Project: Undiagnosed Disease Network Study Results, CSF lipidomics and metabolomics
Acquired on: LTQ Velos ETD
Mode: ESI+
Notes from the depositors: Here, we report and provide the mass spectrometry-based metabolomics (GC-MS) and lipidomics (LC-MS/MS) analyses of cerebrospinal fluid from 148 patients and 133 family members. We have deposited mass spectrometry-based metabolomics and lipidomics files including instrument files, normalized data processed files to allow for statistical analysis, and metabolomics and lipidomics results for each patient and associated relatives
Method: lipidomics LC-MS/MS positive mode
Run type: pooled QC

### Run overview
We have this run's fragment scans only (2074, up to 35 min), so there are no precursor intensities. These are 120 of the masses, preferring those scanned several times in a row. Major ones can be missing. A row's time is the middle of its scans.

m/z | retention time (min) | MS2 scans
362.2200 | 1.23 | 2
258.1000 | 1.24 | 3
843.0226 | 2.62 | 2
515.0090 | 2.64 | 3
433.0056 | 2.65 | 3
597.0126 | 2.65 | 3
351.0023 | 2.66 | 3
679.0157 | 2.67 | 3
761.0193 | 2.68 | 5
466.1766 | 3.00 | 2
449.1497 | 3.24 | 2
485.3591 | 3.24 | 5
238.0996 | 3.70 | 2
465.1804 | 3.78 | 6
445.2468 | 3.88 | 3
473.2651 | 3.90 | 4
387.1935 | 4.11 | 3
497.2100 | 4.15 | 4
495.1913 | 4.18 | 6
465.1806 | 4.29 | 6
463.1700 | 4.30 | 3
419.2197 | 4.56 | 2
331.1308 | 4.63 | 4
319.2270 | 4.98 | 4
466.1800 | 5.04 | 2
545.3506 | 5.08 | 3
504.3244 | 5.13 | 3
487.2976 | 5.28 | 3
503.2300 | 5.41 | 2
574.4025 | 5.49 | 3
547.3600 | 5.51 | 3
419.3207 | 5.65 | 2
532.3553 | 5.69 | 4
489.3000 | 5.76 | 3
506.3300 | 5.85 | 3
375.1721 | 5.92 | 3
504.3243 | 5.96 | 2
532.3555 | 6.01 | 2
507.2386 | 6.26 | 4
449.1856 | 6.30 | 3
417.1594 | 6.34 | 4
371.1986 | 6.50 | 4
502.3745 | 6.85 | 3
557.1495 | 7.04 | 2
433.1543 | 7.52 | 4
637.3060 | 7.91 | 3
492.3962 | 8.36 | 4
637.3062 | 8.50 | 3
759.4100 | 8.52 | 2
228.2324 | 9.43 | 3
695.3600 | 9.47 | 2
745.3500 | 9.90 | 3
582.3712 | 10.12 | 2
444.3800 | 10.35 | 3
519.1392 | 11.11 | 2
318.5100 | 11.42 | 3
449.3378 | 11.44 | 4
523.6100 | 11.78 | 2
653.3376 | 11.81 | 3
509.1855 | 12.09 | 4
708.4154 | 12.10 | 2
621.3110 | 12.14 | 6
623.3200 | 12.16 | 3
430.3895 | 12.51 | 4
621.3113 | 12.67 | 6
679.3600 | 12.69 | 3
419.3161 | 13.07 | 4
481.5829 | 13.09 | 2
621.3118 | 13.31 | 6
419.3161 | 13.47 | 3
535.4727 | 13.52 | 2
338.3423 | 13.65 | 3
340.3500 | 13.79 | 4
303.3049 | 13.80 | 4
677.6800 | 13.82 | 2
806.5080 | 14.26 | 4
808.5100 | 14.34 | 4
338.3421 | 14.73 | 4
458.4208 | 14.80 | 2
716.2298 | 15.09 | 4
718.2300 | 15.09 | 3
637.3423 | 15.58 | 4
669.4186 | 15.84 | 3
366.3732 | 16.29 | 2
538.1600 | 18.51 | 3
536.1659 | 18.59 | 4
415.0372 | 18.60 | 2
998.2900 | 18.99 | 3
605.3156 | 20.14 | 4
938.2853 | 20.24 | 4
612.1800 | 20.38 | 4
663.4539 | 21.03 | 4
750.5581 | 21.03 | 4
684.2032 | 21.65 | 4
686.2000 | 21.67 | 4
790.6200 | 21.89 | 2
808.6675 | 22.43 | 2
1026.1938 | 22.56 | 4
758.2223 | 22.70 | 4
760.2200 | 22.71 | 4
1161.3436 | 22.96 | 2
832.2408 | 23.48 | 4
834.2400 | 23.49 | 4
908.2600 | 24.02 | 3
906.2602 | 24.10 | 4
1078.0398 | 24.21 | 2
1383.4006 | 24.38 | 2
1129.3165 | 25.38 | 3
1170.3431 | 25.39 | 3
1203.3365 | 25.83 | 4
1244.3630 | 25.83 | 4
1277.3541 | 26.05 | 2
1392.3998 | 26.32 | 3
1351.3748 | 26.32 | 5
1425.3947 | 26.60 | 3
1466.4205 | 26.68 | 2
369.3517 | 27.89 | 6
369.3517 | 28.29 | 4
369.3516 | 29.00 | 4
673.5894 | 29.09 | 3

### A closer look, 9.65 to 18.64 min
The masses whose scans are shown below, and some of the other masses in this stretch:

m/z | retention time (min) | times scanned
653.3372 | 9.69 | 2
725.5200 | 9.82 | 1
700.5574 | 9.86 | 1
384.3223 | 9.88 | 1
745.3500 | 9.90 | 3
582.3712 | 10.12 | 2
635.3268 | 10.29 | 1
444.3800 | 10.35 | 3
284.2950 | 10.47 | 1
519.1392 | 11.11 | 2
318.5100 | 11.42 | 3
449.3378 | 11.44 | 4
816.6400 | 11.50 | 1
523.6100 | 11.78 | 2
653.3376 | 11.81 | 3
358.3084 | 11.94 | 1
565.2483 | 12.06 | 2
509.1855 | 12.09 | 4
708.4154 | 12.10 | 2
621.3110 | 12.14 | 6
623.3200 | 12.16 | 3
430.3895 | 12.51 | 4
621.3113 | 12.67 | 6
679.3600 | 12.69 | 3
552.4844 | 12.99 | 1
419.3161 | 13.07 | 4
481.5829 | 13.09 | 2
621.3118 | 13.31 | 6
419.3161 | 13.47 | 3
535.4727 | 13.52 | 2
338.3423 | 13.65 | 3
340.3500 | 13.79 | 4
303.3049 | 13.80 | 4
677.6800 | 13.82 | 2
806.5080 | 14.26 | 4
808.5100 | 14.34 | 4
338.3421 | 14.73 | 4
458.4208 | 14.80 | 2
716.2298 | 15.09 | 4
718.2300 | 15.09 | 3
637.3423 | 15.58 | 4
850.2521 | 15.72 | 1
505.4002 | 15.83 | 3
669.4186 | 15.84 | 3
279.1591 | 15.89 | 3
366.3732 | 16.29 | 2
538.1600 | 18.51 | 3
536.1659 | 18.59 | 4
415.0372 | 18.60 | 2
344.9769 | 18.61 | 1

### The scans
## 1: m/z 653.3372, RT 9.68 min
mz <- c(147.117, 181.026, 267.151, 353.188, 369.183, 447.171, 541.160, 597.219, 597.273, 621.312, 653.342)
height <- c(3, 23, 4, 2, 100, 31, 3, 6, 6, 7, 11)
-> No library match. Formula candidates: C34H55O8P2+, score 0.29.

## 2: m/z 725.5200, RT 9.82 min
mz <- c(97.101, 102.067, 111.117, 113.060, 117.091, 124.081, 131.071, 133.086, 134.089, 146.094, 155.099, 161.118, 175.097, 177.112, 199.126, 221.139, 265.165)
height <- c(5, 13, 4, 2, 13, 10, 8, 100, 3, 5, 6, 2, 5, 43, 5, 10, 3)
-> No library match. Formula: undetermined. Low-mass fragments fit 133.086 C6H13O3+, 131.071 C6H11O3+, 117.091 C6H13O2+.

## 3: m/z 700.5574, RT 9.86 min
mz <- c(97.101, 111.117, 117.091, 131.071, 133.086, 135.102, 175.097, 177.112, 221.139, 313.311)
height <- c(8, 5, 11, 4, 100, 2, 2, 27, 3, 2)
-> Ion C36H78NO11+, likely [M+NH4]+ of C36H74O11; structure open.
Peak formulas, by exact mass:
- 97.101 C7H13+
- 111.117 C8H15+
- 117.091 C6H13O2+
- 133.086 C6H13O3+
- 177.112 C8H17O4+
Candidates for C36H74O11 [M+NH4]+, with the chance of each:
- CCCCCCCCCCCCCCCCOCCOCCOCCOCCOCCOCCOCCOCCOCCOCCO 50%
- something else 50%

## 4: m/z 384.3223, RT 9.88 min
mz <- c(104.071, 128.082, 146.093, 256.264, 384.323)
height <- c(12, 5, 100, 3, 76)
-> Ion C21H42N3O3+, likely [M+H]+ of C21H41N3O3; structure open.
Peak formulas, by exact mass:
- 104.071 C4H10NO2+
- 128.082 C5H10N3O+
- 146.093 C5H12N3O2+
- 384.323 C21H42N3O3+ precursor
Candidates for C21H41N3O3 [M+H]+, with the chance of each:
- CCCCCCCCCCCCCCCC(=O)NC(=N)N(C)CC(=O)OC (in silico) 15%
- something else 85%

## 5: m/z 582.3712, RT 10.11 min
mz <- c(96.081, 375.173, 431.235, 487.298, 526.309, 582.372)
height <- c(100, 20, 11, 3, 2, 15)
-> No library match. Formula candidates: C35H53NO4P+, score 0.21. Low-mass fragments fit 96.081 C6H10N+.

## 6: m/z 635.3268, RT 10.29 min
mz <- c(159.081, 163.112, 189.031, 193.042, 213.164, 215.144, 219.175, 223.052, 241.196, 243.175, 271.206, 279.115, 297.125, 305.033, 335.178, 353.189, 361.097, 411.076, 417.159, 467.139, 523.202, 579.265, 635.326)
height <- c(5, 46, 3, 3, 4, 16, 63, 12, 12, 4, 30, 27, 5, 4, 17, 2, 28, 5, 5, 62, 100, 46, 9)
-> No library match. Formula candidates: C34H53O7P2+, score 0.24. Precursor loses C4H8 to 579.265. Low-mass fragments fit 163.112 C11H15O+.

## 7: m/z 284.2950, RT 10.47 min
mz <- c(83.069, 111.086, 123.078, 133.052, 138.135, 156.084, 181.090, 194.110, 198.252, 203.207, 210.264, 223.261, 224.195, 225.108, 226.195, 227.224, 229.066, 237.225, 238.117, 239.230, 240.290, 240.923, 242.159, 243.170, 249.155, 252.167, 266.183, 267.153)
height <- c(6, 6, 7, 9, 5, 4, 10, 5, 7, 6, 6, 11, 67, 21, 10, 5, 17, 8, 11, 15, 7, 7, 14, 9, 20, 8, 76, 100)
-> Tentative composition C18H38NO+.

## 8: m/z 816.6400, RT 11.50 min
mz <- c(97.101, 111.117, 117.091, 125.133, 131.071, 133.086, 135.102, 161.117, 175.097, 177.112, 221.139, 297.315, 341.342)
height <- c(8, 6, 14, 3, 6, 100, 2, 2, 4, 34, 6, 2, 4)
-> Ion C42H90NO13+, likely [M+NH4]+ of C42H86O13; structure open.
Peak formulas, by exact mass:
- 97.101 C7H13+
- 111.117 C8H15+
- 117.091 C6H13O2+
- 131.071 C6H11O3+
- 133.086 C6H13O3+
- 177.112 C8H17O4+
- 221.139 C10H21O5+
Candidates for C42H86O13 [M+NH4]+, with the chance of each:
- CCCCCCCCCCCCCCCCCCOCCOCCOCCOCCOCCOCCOCCOCCOCCOCCOCCOCCO 49%
- something else 51%

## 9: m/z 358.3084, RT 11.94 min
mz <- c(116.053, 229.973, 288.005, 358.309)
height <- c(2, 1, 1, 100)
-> The ion is C22H41NNaO+. This ion alone may not settle the call.

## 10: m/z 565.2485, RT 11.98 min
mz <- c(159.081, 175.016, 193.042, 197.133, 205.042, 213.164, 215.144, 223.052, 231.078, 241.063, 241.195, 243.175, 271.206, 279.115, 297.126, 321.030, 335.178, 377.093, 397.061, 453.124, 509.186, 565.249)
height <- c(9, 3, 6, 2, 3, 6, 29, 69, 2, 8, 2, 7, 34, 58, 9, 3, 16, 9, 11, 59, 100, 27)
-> Tentative composition C29H43O7P2+.
Peak formulas, by exact mass:
- 159.081 C11H11O+
- 213.164 C16H21+
- 215.144 C15H19O+
- 223.052 C11H12O3P+
- 241.063 C11H14O4P+
- 243.175 C17H23O+
- 271.206 C19H27O+
- 279.115 C15H20O3P+
- 297.126 C15H22O4P+
- 335.178 C19H28O3P+
- 377.093 C15H23O7P2+
- 397.061 C17H19O7P2+
- 453.124 C21H27O7P2+
- 509.186 C25H35O7P2+
- 565.249 C29H43O7P2+ precursor

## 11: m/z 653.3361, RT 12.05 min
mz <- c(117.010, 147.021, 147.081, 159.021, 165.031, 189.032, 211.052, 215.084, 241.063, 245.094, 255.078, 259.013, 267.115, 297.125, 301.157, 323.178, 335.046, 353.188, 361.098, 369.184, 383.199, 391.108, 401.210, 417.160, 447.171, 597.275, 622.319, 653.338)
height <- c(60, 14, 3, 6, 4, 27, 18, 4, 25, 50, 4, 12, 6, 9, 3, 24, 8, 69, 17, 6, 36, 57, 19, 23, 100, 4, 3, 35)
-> Tentative composition C34H55O8P2+.
Peak formulas, by exact mass:
- 147.021 C5H8O3P+
- 159.021 C6H8O3P+
- 165.031 C5H10O4P+
- 189.032 C7H10O4P+
- 211.052 C10H12O3P+
- 215.084 C10H16O3P+
- 241.063 C11H14O4P+
- 245.094 C11H18O4P+
- 259.013 C6H13O7P2+
- 267.115 C14H20O3P+
- 297.125 C15H22O4P+
- 323.178 C18H28O3P+
- 335.046 C12H17O7P2+
- 353.188 C19H30O4P+
- 361.098 C15H23O6P2+
- 369.184 C19H30O5P+
- 383.199 C20H32O5P+
- 391.108 C16H25O7P2+
- 417.160 C19H31O6P2+
- 447.171 C20H33O7P2+
- 653.338 C34H55O8P2+ precursor

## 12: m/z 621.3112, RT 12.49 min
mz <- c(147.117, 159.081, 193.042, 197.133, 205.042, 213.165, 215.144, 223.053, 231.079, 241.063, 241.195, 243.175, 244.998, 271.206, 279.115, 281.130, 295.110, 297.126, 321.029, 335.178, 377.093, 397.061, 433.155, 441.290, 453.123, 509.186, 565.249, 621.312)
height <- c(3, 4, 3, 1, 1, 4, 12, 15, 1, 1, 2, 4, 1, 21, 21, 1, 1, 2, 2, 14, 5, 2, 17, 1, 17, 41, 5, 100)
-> Ion C33H51O7P2+, likely [M+H]+ of C33H50O7P2; structure open. Likely class: Benzene and substituted derivatives.
Peak formulas, by exact mass:
- 147.117 C11H15+
- 159.081 C11H11O+
- 213.165 C16H21+
- 215.144 C15H19O+
- 223.053 C11H12O3P+
- 241.195 C18H25+
- 243.175 C17H23O+
- 271.206 C19H27O+
- 279.115 C15H20O3P+
- 297.126 C15H22O4P+
- 321.029 C11H15O7P2+
- 335.178 C19H28O3P+
- 377.093 C15H23O7P2+
- 397.061 C17H19O7P2+
- 433.155 C19H31O7P2+
- 453.123 C21H27O7P2+
- 509.186 C25H35O7P2+
- 565.249 C29H43O7P2+
- 621.312 C33H51O7P2+ precursor

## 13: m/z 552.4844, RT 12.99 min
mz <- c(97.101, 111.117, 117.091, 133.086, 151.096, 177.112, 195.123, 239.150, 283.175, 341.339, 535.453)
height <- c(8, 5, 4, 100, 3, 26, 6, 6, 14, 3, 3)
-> Tentatively CCCCCCCCCCCCCCCCCCOCCOCCOCCOCCOCCOCCO or a related isomer (C30H62O7, [M+NH4]+).
Peak formulas, by exact mass:
- 97.101 C7H13+
- 111.117 C8H15+
- 195.123 C8H19O5+
- 239.150 C10H23O6+
- 283.175 C12H27O7+

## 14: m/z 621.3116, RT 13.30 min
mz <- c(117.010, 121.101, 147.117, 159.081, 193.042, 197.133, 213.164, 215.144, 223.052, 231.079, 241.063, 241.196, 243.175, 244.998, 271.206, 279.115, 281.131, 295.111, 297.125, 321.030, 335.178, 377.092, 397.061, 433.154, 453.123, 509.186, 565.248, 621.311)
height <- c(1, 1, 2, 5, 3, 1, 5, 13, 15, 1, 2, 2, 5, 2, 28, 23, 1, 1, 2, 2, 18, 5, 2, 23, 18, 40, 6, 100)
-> Ion C33H51O7P2+, likely [M+H]+ of C33H50O7P2; structure open. Likely class: Benzene and substituted derivatives.
Peak formulas, by exact mass:
- 147.117 C11H15+
- 159.081 C11H11O+
- 213.164 C16H21+
- 215.144 C15H19O+
- 223.052 C11H12O3P+
- 241.063 C11H14O4P+
- 241.196 C18H25+
- 243.175 C17H23O+
- 244.998 C5H11O7P2+
- 271.206 C19H27O+
- 279.115 C15H20O3P+
- 297.125 C15H22O4P+
- 321.030 C11H15O7P2+
- 335.178 C19H28O3P+
- 377.092 C15H23O7P2+
- 397.061 C17H19O7P2+
- 433.154 C19H31O7P2+
- 453.123 C21H27O7P2+
- 509.186 C25H35O7P2+
- 565.248 C29H43O7P2+
- 621.311 C33H51O7P2+ precursor

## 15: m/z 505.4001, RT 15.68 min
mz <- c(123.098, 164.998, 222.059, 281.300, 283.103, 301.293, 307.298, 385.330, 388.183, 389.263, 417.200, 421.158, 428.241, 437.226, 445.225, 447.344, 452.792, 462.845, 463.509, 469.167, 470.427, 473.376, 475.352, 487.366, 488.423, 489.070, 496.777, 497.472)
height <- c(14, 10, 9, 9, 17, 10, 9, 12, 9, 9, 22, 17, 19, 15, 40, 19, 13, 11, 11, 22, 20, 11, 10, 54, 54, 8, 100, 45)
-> Tentative composition C30H53N2O4+. A better scan would help confirm this. Some main peaks are unassigned, so the spectrum may be mixed.

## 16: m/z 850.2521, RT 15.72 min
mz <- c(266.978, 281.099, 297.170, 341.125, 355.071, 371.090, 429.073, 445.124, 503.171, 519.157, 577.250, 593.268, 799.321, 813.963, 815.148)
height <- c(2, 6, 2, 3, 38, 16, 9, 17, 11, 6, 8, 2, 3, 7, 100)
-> Likely siloxane background ion. A better scan would help confirm this.

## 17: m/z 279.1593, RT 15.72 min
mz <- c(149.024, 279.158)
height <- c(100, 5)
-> Tentatively Dibutyl phthalate, CCCCOC(=O)c1ccccc1C(=O)OCCCC or a related isomer (C16H22O4, [M+H]+).
Peak formulas, by exact mass:
- 149.024 C8H5O3+
- 279.158 C16H23O4+ precursor

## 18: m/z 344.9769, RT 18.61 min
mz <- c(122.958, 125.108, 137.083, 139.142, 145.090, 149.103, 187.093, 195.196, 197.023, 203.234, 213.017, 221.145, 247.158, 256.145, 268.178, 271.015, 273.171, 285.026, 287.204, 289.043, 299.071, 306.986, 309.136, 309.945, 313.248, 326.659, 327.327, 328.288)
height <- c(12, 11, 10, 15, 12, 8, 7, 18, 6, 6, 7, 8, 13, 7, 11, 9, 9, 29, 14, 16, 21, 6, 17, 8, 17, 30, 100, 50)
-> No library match. Formula: undetermined. Low-mass fragments fit 137.083 C6H9N4+, 125.108 C7H13N2+.

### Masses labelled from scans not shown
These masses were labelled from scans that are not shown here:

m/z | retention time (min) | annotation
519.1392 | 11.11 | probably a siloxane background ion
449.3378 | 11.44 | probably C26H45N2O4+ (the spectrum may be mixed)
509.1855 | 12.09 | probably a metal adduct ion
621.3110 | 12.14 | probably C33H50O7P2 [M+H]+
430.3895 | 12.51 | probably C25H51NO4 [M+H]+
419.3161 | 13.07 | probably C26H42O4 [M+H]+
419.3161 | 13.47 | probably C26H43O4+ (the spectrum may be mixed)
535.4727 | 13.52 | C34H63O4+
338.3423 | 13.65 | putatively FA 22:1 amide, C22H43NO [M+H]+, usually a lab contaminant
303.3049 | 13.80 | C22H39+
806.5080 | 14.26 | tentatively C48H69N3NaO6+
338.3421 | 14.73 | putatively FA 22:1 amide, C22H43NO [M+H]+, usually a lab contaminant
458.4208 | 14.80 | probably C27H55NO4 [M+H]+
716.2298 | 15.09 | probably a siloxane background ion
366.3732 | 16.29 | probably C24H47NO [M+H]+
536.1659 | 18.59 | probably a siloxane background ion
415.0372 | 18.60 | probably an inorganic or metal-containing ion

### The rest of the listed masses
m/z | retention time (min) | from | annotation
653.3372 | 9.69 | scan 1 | no label
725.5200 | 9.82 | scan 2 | no label
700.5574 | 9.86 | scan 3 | probably C36H74O11 [M+NH4]+
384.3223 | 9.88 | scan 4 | probably C21H41N3O3 [M+H]+
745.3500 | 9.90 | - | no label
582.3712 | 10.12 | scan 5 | no label
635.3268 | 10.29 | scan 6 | no label
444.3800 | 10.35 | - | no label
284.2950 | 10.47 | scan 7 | tentatively C18H38NO+
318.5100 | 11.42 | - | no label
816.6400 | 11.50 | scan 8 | probably C42H86O13 [M+NH4]+
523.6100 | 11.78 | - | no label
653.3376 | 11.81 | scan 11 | tentatively C34H55O8P2+
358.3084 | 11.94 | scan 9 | probably C22H41NNaO+
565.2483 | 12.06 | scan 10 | tentatively C29H43O7P2+
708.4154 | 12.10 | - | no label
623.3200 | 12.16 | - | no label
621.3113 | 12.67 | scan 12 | probably C33H50O7P2 [M+H]+
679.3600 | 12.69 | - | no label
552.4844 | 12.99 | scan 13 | tentatively CCCCCCCCCCCCCCCCCCOCCOCCOCCOCCOCCOCCO or an isomer, C30H62O7 [M+NH4]+, usually a lab contaminant
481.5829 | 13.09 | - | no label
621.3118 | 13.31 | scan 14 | probably C33H50O7P2 [M+H]+
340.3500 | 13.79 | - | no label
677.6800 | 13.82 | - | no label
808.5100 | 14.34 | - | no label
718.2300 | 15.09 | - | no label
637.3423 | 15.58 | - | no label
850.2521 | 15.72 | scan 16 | probably a siloxane background ion
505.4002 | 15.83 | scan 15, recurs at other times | tentatively C30H53N2O4+ (the spectrum may be mixed) (perhaps background, or a peak's tail)
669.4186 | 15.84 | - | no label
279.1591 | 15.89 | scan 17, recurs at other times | tentatively Dibutyl phthalate or an isomer, C16H22O4 [M+H]+, usually a lab contaminant (perhaps background, or a peak's tail)
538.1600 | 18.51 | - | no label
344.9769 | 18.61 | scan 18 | no label